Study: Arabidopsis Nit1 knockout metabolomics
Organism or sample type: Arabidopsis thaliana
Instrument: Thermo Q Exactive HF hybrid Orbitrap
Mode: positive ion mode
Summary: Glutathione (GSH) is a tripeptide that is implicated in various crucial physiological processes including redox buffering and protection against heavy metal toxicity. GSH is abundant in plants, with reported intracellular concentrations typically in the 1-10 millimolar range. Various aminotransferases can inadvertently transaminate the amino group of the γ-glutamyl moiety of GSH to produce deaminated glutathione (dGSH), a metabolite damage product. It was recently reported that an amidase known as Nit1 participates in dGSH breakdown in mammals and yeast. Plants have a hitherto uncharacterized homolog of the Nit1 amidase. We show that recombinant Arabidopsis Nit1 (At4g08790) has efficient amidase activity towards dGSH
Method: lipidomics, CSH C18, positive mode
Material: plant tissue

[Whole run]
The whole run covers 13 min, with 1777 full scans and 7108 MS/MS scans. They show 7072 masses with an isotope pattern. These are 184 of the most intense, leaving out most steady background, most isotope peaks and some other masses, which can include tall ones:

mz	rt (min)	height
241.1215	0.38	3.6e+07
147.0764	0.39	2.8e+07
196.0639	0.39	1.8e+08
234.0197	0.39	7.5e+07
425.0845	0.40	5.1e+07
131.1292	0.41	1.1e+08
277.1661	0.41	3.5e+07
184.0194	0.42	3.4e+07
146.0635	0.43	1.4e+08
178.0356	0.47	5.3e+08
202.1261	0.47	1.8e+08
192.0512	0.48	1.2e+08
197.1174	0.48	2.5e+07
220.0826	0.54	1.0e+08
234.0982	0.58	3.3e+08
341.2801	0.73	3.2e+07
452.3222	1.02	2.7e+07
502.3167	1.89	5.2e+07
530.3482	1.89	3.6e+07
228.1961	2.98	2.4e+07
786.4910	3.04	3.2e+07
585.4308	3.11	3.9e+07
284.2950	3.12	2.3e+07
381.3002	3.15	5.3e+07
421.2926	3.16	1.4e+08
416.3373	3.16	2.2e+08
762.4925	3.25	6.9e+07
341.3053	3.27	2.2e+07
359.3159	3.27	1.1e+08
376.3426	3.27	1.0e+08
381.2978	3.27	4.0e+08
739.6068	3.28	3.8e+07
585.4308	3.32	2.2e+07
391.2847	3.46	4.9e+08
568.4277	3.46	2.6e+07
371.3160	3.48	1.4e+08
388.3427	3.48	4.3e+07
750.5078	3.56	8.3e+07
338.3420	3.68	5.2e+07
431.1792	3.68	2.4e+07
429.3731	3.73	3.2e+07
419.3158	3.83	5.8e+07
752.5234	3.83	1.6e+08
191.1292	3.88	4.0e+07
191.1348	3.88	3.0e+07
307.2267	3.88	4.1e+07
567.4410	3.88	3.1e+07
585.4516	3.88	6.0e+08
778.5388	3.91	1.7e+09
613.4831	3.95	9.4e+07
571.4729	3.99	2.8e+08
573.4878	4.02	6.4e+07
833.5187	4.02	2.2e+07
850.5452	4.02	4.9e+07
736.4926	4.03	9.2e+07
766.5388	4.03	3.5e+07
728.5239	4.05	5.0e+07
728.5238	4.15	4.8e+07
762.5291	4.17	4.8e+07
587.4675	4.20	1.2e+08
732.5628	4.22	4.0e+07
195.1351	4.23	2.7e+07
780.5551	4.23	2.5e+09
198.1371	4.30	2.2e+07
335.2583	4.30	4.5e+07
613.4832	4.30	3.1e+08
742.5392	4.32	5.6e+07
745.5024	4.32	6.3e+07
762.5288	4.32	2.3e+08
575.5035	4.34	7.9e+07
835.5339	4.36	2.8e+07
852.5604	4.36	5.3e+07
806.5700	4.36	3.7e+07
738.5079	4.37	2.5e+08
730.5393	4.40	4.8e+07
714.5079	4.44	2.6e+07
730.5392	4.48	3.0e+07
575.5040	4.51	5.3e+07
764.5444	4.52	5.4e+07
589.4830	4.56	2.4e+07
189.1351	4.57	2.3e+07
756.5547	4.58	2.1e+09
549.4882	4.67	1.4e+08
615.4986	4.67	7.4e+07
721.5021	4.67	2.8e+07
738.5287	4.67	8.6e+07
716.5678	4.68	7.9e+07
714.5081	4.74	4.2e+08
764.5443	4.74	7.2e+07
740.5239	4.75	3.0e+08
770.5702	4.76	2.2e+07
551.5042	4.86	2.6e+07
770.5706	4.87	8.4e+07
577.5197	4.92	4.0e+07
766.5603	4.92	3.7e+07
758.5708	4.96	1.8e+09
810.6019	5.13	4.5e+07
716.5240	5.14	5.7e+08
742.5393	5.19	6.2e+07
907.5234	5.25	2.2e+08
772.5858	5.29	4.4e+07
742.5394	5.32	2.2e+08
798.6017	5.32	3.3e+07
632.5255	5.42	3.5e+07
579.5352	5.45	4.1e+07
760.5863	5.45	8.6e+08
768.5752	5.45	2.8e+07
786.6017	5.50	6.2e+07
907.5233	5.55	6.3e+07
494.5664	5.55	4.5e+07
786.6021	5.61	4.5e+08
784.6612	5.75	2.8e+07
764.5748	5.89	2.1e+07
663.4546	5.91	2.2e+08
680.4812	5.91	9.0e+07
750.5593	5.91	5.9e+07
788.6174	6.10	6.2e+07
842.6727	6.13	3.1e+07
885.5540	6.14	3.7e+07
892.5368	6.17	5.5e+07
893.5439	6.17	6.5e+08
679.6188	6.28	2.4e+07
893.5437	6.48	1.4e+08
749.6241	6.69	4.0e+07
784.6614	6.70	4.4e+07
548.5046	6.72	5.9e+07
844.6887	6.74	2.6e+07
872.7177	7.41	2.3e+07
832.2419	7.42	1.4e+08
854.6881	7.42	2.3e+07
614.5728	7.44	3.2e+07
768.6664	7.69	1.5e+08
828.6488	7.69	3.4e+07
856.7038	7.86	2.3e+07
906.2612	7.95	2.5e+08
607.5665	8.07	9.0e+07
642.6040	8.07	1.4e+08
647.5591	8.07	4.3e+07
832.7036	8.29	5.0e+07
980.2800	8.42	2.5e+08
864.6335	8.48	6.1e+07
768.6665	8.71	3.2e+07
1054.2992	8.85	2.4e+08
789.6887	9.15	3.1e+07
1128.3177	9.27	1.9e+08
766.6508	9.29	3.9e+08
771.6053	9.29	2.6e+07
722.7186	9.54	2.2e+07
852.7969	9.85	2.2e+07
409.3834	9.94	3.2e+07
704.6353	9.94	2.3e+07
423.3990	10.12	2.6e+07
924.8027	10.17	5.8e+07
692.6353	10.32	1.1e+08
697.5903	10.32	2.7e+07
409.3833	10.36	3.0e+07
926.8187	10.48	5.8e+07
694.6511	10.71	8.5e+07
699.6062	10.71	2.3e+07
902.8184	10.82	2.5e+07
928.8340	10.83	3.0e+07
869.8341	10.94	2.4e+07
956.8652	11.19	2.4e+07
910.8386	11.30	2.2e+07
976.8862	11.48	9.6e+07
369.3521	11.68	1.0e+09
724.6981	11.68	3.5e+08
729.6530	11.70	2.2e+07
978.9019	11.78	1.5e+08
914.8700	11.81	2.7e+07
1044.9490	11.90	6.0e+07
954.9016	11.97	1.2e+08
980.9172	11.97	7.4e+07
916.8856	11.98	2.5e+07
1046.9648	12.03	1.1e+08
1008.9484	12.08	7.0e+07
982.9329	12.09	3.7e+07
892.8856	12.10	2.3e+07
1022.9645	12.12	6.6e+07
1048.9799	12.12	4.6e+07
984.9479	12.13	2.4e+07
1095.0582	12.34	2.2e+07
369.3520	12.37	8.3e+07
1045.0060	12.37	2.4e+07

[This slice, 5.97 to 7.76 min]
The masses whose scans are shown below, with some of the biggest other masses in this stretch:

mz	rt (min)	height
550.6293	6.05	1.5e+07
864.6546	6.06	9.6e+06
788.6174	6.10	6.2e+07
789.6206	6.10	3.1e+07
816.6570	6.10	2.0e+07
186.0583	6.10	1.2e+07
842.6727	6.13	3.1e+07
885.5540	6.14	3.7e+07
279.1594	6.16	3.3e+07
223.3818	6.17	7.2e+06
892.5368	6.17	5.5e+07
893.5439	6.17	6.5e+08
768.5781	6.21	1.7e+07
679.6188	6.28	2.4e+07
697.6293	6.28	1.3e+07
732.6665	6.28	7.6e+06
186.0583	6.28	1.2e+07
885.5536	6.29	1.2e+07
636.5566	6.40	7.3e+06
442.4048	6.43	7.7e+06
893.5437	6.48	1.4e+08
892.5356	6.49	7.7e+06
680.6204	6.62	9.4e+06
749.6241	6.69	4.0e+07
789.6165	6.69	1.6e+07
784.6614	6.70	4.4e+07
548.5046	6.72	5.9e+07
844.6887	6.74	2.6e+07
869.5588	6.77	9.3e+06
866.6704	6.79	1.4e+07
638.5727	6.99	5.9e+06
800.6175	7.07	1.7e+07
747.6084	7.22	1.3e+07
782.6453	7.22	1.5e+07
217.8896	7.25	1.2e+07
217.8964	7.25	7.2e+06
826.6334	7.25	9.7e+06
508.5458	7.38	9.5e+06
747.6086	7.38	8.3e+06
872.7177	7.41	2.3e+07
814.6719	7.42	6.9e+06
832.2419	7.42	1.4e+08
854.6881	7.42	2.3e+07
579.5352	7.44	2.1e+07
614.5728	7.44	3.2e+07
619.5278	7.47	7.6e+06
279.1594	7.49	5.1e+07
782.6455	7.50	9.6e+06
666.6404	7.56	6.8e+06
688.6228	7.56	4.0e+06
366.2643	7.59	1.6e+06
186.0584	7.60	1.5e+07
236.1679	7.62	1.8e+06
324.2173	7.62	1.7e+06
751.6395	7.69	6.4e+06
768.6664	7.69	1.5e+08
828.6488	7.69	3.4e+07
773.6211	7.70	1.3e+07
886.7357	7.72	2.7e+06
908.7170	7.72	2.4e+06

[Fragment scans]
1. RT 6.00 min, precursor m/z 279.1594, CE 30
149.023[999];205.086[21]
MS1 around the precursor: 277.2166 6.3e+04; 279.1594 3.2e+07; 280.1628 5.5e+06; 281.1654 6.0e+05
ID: Tentatively Dibutyl phthalate, CCCCOC(=O)c1ccccc1C(=O)OCCCC or a related isomer (C16H22O4, [M+H]+). Estimated probability 0.57. Likely class: Benzene and substituted derivatives.
Peak formulas, by exact mass: m/z 149.023 C8H5O3+
Structure candidates for C16H22O4 [M+H]+, most likely first: Dibutyl phthalate, CCCCOC(=O)c1ccccc1C(=O)OCCCC (0.44); Diisobutyl phthalate, CC(C)COC(=O)c1ccccc1C(=O)OCC(C)C (0.05); Octyl hydrogen phthalate, CCCCCCCCOC(=O)c1ccccc1C(=O)O (0.04); none of these (0.47)

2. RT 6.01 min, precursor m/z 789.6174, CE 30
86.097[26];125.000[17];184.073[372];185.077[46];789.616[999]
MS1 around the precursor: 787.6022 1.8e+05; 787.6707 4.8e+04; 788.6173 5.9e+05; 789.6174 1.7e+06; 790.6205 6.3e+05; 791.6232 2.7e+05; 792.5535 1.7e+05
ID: Probably PC 36:1, C44H86NO8P, as [M+H]+. The selected precursor is its M+1 isotope peak. Estimated probability 0.84.

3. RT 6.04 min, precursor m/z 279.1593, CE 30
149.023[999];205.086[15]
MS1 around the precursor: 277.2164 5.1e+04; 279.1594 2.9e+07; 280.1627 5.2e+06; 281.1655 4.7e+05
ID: Tentatively Dibutyl phthalate, CCCCOC(=O)c1ccccc1C(=O)OCCCC or a related isomer (C16H22O4, [M+H]+). Estimated probability 0.57. Likely class: Benzene and substituted derivatives.
Peak formulas, by exact mass: m/z 149.023 C8H5O3+
Structure candidates for C16H22O4 [M+H]+, most likely first: Dibutyl phthalate, CCCCOC(=O)c1ccccc1C(=O)OCCCC (0.44); Diisobutyl phthalate, CC(C)COC(=O)c1ccccc1C(=O)OCC(C)C (0.06); Octyl hydrogen phthalate, CCCCCCCCOC(=O)c1ccccc1C(=O)O (0.05); none of these (0.45)

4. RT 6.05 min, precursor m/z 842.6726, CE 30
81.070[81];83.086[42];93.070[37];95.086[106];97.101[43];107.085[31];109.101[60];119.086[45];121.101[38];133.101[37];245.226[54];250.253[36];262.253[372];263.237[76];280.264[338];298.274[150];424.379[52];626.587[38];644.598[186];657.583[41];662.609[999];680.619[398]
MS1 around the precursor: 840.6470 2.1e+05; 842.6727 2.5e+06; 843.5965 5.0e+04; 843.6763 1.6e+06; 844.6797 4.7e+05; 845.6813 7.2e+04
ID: Probably HexCer 42:2;O4, C48H91NO10, as [M+H]+. Estimated probability 0.71.
Peak formulas, by exact mass: m/z 680.619 C42H82NO5+; m/z 662.609 C42H80NO4+; m/z 644.598 C42H78NO3+; m/z 424.379 C26H50NO3+; m/z 298.274 C18H36NO2+; m/z 280.264 C18H34NO+; m/z 263.237 C18H31O+; m/z 262.253 C18H32N+; m/z 245.226 C18H29+; m/z 119.086 C9H11+; m/z 109.101 C8H13+; m/z 97.101 C7H13+; m/z 95.086 C7H11+; m/z 83.086 C6H11+; m/z 81.070 C6H9+

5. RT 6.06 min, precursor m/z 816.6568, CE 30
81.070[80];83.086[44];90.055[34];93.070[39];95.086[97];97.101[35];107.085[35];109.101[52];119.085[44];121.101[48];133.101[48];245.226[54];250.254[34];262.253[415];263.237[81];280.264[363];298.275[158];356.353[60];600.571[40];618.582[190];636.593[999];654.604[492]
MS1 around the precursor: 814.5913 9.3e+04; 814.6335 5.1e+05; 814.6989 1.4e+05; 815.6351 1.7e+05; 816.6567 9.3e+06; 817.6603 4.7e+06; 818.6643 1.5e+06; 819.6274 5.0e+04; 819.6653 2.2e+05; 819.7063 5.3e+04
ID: A weak lead: HexCer 40:1;O4, C46H89NO10, [M+H]+. Estimated probability 0.68.
Peak formulas, by exact mass: m/z 654.604 C40H80NO5+; m/z 636.593 C40H78NO4+; m/z 618.582 C40H76NO3+; m/z 356.353 C22H46NO2+; m/z 298.275 C18H36NO2+; m/z 280.264 C18H34NO+; m/z 263.237 C18H31O+; m/z 262.253 C18H32N+; m/z 245.226 C18H29+; m/z 133.101 C10H13+; m/z 119.085 C9H11+; m/z 109.101 C8H13+; m/z 95.086 C7H11+; m/z 83.086 C6H11+; m/z 81.070 C6H9+

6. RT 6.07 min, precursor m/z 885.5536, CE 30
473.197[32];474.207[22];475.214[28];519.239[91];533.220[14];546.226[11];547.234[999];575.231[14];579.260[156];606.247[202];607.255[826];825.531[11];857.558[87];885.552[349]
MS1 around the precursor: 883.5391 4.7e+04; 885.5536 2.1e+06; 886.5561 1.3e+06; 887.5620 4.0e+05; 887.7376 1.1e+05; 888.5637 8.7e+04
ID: Tentatively Pheophytin-b, C=Cc1c(C)c2cc3nc(c4c5[nH]c(cc6nc(cc1[nH]2)C(C=O)=C6CC)c(C)c5C(=O)C4C(=O)OC)C(CCC(=O)OCC=C(C)CCCC(C)CCCC(C)CCCC(C)C)C3C or a related isomer (C55H72N4O6, [M+H]+). Estimated probability 0.67. Likely class: Tetrapyrroles and derivatives.
Peak formulas, by exact mass: m/z 885.552 C55H73N4O6+ (precursor); m/z 857.558 C54H73N4O5+ (loss of CO); m/z 607.255 C35H35N4O6+; m/z 606.247 C35H34N4O6+•; m/z 579.260 C34H35N4O5+; m/z 547.234 C33H31N4O4+; m/z 519.239 C32H31N4O3+

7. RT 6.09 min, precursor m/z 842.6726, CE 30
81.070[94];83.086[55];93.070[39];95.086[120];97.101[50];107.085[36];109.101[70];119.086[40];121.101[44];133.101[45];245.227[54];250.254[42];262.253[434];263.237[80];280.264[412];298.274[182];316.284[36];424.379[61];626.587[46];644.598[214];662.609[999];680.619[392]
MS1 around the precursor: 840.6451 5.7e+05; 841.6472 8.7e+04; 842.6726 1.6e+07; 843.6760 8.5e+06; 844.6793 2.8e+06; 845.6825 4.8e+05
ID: Probably HexCer 42:2;O4, C48H91NO10, as [M+H]+. Estimated probability 0.71.
Peak formulas, by exact mass: m/z 680.619 C42H82NO5+; m/z 662.609 C42H80NO4+; m/z 644.598 C42H78NO3+; m/z 424.379 C26H50NO3+; m/z 298.274 C18H36NO2+; m/z 280.264 C18H34NO+; m/z 263.237 C18H31O+; m/z 262.253 C18H32N+; m/z 250.254 C17H32N+; m/z 245.227 C18H29+; m/z 133.101 C10H13+; m/z 109.101 C8H13+; m/z 97.101 C7H13+; m/z 95.086 C7H11+; m/z 83.086 C6H11+; m/z 81.070 C6H9+

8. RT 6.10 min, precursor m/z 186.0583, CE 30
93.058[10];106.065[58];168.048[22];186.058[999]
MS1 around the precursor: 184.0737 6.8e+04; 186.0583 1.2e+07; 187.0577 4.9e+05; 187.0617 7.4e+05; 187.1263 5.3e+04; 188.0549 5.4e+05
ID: Ion formula probably C8H12NO2S+. This spectrum alone may not be enough to confirm it. Estimated probability 0.73.
Peak formulas, by exact mass: m/z 186.058 C8H12NO2S+ (precursor); m/z 168.048 C8H10NOS+ (loss of H2O); m/z 106.065 C7H8N+ (loss of CH4O2S); m/z 93.058 C6H7N+•

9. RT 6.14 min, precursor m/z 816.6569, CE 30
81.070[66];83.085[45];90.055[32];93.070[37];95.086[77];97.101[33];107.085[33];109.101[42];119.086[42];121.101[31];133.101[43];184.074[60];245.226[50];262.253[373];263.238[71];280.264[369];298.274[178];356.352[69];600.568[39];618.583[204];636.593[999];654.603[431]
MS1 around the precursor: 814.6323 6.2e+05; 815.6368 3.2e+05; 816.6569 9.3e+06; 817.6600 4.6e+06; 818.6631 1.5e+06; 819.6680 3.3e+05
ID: A weak lead: HexCer 40:1;O4, C46H89NO10, [M+H]+. Estimated probability 0.68.
Peak formulas, by exact mass: m/z 654.603 C40H80NO5+; m/z 636.593 C40H78NO4+; m/z 618.583 C40H76NO3+; m/z 356.352 C22H46NO2+; m/z 298.274 C18H36NO2+; m/z 280.264 C18H34NO+; m/z 263.238 C18H31O+; m/z 262.253 C18H32N+; m/z 245.226 C18H29+; m/z 133.101 C10H13+; m/z 119.086 C9H11+; m/z 109.101 C8H13+; m/z 95.086 C7H11+; m/z 83.085 C6H11+; m/z 81.070 C6H9+

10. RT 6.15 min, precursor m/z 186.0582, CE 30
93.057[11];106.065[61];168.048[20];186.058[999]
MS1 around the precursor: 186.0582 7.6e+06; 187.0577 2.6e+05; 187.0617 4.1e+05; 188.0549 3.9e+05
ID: Ion formula probably C8H12NO2S+. This spectrum alone may not be enough to confirm it. Estimated probability 0.64.
Peak formulas, by exact mass: m/z 186.058 C8H12NO2S+ (precursor); m/z 168.048 C8H10NOS+ (loss of H2O); m/z 106.065 C7H8N+ (loss of CH4O2S); m/z 93.057 C6H7N+•

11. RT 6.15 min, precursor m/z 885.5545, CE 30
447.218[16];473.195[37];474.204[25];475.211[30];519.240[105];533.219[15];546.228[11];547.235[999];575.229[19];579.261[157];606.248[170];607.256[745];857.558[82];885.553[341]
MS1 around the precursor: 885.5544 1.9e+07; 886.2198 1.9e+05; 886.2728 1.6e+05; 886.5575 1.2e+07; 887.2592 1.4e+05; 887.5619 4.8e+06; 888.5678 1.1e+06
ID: Tentatively Pheophytin-b, C=Cc1c(C)c2cc3nc(c4c5[nH]c(cc6nc(cc1[nH]2)C(C=O)=C6CC)c(C)c5C(=O)C4C(=O)OC)C(CCC(=O)OCC=C(C)CCCC(C)CCCC(C)CCCC(C)C)C3C or a related isomer (C55H72N4O6, [M+H]+). Estimated probability 0.67. Likely class: Tetrapyrroles and derivatives.
Peak formulas, by exact mass: m/z 885.553 C55H73N4O6+ (precursor); m/z 857.558 C54H73N4O5+ (loss of CO); m/z 607.256 C35H35N4O6+; m/z 606.248 C35H34N4O6+•; m/z 579.261 C34H35N4O5+; m/z 547.235 C33H31N4O4+; m/z 519.240 C32H31N4O3+

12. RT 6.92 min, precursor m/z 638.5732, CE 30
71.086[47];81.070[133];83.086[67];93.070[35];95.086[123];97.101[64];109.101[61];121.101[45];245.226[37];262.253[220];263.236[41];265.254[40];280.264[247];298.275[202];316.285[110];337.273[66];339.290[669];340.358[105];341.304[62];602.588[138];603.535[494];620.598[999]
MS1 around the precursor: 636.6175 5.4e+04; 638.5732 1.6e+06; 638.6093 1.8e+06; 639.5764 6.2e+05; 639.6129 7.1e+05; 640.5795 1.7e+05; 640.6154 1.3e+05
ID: The ion is C39H76NO5+. Estimated probability 1.00. Likely class: Glycerolipids. The spectrum may be mixed.
Peak formulas, by exact mass: m/z 603.535 C39H71O4+ (loss of H2O + NH3); m/z 340.358 C22H46NO+; m/z 339.290 C21H39O3+; m/z 316.285 C18H38NO3+; m/z 298.275 C18H36NO2+; m/z 280.264 C18H34NO+; m/z 265.254 C18H33O+; m/z 263.236 C18H31O+; m/z 262.253 C18H32N+; m/z 109.101 C8H13+; m/z 97.101 C7H13+; m/z 95.086 C7H11+; m/z 83.086 C6H11+; m/z 81.070 C6H9+; m/z 71.086 C5H11+

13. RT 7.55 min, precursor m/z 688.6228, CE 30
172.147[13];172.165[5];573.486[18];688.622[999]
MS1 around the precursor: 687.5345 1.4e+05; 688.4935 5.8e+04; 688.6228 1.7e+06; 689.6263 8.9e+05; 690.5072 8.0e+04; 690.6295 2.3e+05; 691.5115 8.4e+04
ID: Probably Cer 42:1;O3, C42H83NO4, as [M+Na]+. Another ion of the same compound would help confirm this. Estimated probability 0.79.
Peak formulas, by exact mass: m/z 688.622 C42H83NNaO4+ (precursor); m/z 573.486 C35H66NaO4+

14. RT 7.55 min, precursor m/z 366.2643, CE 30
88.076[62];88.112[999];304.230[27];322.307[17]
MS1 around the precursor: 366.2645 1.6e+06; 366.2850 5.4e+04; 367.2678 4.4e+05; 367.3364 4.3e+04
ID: Ion formula probably C21H36NO4+. Estimated probability 0.76.
Peak formulas, by exact mass: m/z 88.112 C5H14N+; m/z 88.076 C4H10NO+

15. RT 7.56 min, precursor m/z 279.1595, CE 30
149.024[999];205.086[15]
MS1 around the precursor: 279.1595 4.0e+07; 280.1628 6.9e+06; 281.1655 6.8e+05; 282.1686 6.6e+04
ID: Likely formula C16H22O4 ([M+H]+, ion C16H23O4+). Estimated probability 0.77. Likely class: Benzene and substituted derivatives.
Peak formulas, by exact mass: m/z 149.024 C8H5O3+
Structure candidates for C16H22O4 [M+H]+, most likely first: Dibutyl phthalate, CCCCOC(=O)c1ccccc1C(=O)OCCCC (0.44); Diisobutyl phthalate, CC(C)COC(=O)c1ccccc1C(=O)OCC(C)C (0.05); Octyl hydrogen phthalate, CCCCCCCCOC(=O)c1ccccc1C(=O)O (0.05); none of these (0.46)

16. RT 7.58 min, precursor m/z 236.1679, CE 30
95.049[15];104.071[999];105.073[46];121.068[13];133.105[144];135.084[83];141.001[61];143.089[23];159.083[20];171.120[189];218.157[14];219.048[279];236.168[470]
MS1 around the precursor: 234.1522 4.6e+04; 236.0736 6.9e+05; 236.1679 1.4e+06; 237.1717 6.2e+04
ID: Formula candidates: C11H26NO2S+ 0.81. Top candidate: [M+H]+ of C11H25NO2S. Under C11H26NO2S+: fragments: 171.120 C10H19S+, 135.084 C6H15OS+, 133.105 C7H17S+, 104.071 C4H10NO2+.

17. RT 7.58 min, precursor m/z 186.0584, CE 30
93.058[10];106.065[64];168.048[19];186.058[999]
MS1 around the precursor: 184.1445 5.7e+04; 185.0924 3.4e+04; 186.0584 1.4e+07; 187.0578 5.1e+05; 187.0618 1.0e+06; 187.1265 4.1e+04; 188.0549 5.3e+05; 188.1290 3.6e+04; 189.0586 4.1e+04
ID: Ion formula probably C8H12NO2S+. This spectrum alone may not be enough to confirm it. Estimated probability 0.82.
Peak formulas, by exact mass: m/z 186.058 C8H12NO2S+ (precursor); m/z 168.048 C8H10NOS+ (loss of H2O); m/z 106.065 C7H8N+ (loss of CH4O2S); m/z 93.058 C6H7N+•

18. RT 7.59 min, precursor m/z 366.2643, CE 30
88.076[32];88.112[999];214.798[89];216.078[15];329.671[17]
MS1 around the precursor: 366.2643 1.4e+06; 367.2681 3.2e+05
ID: Ion formula probably C21H36NO4+. Estimated probability 0.90.
Peak formulas, by exact mass: m/z 88.112 C5H14N+

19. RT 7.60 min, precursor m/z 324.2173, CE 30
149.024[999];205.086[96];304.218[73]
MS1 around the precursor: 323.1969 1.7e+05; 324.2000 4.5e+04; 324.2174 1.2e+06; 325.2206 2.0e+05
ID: Likely formula C18H26O4 ([M+NH4]+, ion C18H30NO4+). Estimated probability 0.96. Likely class: Benzene and substituted derivatives.
Peak formulas, by exact mass: m/z 149.024 C8H5O3+
Structure candidates for C18H26O4 [M+NH4]+, most likely first: 1-O-butyl 2-O-hexyl benzene-1,2-dicarboxylate, CCCCCCOC(=O)c1ccccc1C(=O)OCCCC (0.13); none of these (0.87)

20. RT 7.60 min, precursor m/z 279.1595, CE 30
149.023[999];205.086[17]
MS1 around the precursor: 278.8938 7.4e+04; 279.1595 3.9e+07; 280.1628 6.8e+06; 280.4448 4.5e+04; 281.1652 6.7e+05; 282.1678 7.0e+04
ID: Tentatively Dibutyl phthalate, CCCCOC(=O)c1ccccc1C(=O)OCCCC or a related isomer (C16H22O4, [M+H]+). Estimated probability 0.57. Likely class: Benzene and substituted derivatives.
Peak formulas, by exact mass: m/z 149.023 C8H5O3+
Structure candidates for C16H22O4 [M+H]+, most likely first: Dibutyl phthalate, CCCCOC(=O)c1ccccc1C(=O)OCCCC (0.44); Diisobutyl phthalate, CC(C)COC(=O)c1ccccc1C(=O)OCC(C)C (0.06); Octyl hydrogen phthalate, CCCCCCCCOC(=O)c1ccccc1C(=O)O (0.05); none of these (0.45)

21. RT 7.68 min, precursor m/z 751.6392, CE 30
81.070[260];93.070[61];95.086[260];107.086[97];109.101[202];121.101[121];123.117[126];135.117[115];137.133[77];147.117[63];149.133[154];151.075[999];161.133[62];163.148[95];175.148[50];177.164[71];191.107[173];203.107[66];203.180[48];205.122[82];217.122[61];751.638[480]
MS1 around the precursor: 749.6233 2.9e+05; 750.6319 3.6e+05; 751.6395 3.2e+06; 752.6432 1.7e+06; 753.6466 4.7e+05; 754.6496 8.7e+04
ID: Ion formula probably C53H83O2+. Estimated probability 0.76. Likely class: Prenol lipids.
Peak formulas, by exact mass: m/z 751.638 C53H83O2+ (precursor); m/z 217.122 C14H17O2+; m/z 205.122 C13H17O2+; m/z 203.180 C15H23+; m/z 203.107 C13H15O2+; m/z 191.107 C12H15O2+; m/z 177.164 C13H21+; m/z 175.148 C13H19+; m/z 163.148 C12H19+; m/z 161.133 C12H17+; m/z 151.075 C9H11O2+; m/z 149.133 C11H17+; m/z 147.117 C11H15+; m/z 137.133 C10H17+; m/z 135.117 C10H15+; m/z 123.117 C9H15+; m/z 109.101 C8H13+; m/z 107.086 C8H11+; m/z 95.086 C7H11+; m/z 93.070 C7H9+; m/z 81.070 C6H9+
Structure candidates for C53H82O2 [M+H]+, most likely first: plastochromanol 8, CC(C)=CCCC(C)=CCCC(C)=CCCC(C)=CCCC(C)=CCCC(C)=CCCC(C)=CCCC(C)=CCCC1(C)CCc2cc(O)c(C)c(C)c2O1 (0.08); plastoquinol-9, CC(C)=CCCC(C)=CCCC(C)=CCCC(C)=CCCC(C)=CCCC(C)=CCCC(C)=CCCC(C)=CCCC(C)=CCc1cc(O)c(C)c(C)c1O (0.08); none of these (0.84)

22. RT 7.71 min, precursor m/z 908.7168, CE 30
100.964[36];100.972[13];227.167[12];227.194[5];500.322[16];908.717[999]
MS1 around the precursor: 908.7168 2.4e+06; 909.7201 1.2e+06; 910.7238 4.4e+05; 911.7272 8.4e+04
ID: The ion is C51H99NNaO10+.

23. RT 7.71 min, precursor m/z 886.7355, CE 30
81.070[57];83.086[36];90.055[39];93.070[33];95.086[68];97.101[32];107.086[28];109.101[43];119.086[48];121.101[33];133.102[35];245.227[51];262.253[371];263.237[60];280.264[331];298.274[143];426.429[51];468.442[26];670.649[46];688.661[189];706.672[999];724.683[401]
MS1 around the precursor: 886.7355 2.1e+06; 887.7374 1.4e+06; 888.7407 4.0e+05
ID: A weak lead: HexCer 45:1;O4, C51H99NO10, [M+H]+. Estimated probability 0.63.
Peak formulas, by exact mass: m/z 724.683 C45H90NO5+; m/z 706.672 C45H88NO4+; m/z 688.661 C45H86NO3+; m/z 298.274 C18H36NO2+; m/z 280.264 C18H34NO+; m/z 263.237 C18H31O+; m/z 262.253 C18H32N+; m/z 245.227 C18H29+; m/z 119.086 C9H11+; m/z 109.101 C8H13+; m/z 95.086 C7H11+; m/z 81.070 C6H9+

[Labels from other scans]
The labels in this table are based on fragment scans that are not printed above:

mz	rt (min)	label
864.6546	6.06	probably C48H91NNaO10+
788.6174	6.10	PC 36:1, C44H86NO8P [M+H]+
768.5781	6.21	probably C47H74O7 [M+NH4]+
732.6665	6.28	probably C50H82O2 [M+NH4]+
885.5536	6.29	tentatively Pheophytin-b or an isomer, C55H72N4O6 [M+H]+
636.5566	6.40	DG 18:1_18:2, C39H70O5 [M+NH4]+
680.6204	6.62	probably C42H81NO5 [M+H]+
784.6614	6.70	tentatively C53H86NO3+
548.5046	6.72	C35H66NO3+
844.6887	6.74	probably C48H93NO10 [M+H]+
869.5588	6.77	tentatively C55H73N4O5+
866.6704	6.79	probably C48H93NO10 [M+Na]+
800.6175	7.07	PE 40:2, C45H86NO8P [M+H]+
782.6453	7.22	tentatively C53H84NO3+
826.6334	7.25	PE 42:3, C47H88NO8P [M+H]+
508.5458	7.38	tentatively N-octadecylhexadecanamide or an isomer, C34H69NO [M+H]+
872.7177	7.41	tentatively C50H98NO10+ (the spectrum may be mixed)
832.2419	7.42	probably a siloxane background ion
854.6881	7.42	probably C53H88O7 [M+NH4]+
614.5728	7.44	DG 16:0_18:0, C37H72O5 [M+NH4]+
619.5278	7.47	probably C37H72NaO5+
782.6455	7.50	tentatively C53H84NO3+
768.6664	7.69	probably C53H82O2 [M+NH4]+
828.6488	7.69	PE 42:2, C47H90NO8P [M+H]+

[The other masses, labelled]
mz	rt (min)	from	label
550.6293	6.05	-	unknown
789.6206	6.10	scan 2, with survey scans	probably an isotope peak of 788.6174
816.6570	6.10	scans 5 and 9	tentatively HexCer 40:1;O4, C46H89NO10 [M+H]+
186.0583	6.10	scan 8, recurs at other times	tentatively C8H12NO2S+ (perhaps background, or a peak's tail)
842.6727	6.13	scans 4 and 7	likely HexCer 42:2;O4, C48H91NO10 [M+H]+
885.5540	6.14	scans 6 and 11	tentatively Pheophytin-b or an isomer, C55H72N4O6 [M+H]+
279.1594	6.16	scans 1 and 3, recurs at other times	tentatively Dibutyl phthalate or an isomer, C16H22O4 [M+H]+, usually a lab contaminant (perhaps background, or a peak's tail)
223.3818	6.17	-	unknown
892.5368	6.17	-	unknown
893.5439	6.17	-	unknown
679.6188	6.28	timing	probably [M+H-2H2O]+ of the molecule that gives 732.6665 (C50H82O2)
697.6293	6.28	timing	probably [M+H-H2O]+ of the molecule that gives 732.6665 (C50H82O2)
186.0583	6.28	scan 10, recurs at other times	tentatively C8H12NO2S+ (perhaps background, or a peak's tail)
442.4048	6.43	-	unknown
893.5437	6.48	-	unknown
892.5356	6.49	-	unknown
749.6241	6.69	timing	probably [M+H-H2O]+ of the molecule that gives 784.6614 (tentatively C53H82O3)
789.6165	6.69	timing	probably [M+Na]+ of the molecule that gives 784.6614 (tentatively C53H82O3)
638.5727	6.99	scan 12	C39H76NO5+ (the spectrum may be mixed)
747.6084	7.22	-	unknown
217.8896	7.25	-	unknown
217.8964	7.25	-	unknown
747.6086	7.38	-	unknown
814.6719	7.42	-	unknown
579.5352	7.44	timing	probably [M+H-H2O]+ of the molecule that gives 614.5728 (DG 16:0_18:0)
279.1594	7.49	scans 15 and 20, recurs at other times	tentatively Dibutyl phthalate or an isomer, C16H22O4 [M+H]+, usually a lab contaminant (perhaps background, or a peak's tail)
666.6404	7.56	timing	probably [M+H]+ of the molecule that gives 688.6228 (likely Cer 42:1;O3)
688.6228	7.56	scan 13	likely Cer 42:1;O3, C42H83NO4 [M+Na]+
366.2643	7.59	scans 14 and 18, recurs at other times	tentatively C21H36NO4+ (perhaps background, or a peak's tail)
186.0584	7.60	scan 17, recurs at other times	tentatively C8H12NO2S+ (perhaps background, or a peak's tail)
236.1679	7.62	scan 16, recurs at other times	unknown (perhaps background, or a peak's tail)
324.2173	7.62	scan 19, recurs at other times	probably C18H26O4 [M+NH4]+ (perhaps background, or a peak's tail)
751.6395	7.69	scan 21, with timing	probably [M+H]+ of the molecule that gives 768.6664 (C53H82O2)
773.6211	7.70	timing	probably [M+Na]+ of the molecule that gives 768.6664 (C53H82O2)
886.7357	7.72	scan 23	tentatively HexCer 45:1;O4, C51H99NO10 [M+H]+
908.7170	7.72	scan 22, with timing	probably [M+Na]+ of the molecule that gives 886.7357 (tentatively HexCer 45:1;O4)

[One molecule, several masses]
- At 6.28 min, 3 masses probably come from one molecule, C50H82O2: 732.6665 [M+NH4]+, 697.6293 [M+H-H2O]+ and 679.6188 [M+H-2H2O]+.
- At 6.70 min, 3 masses probably come from one molecule, C53H82O3: 784.6614 [M+NH4]+, 789.6165 [M+Na]+ and 749.6241 [M+H-H2O]+.
- At 7.44 min, 2 masses probably come from one molecule, DG 16:0_18:0 (C37H72O5): 614.5728 [M+NH4]+ and 579.5352 [M+H-H2O]+.
- At 7.56 min, 2 masses probably come from one molecule, likely Cer 42:1;O3 (C42H83NO4): 688.6228 [M+Na]+ and 666.6404 [M+H]+.
- At 7.69 min, 3 masses probably come from one molecule, C53H82O2: 768.6664 [M+NH4]+, 751.6395 [M+H]+ and 773.6211 [M+Na]+.
- At 7.72 min, 2 masses probably come from one molecule, tentatively HexCer 45:1;O4 (C51H99NO10): 886.7357 [M+H]+ and 908.7170 [M+Na]+.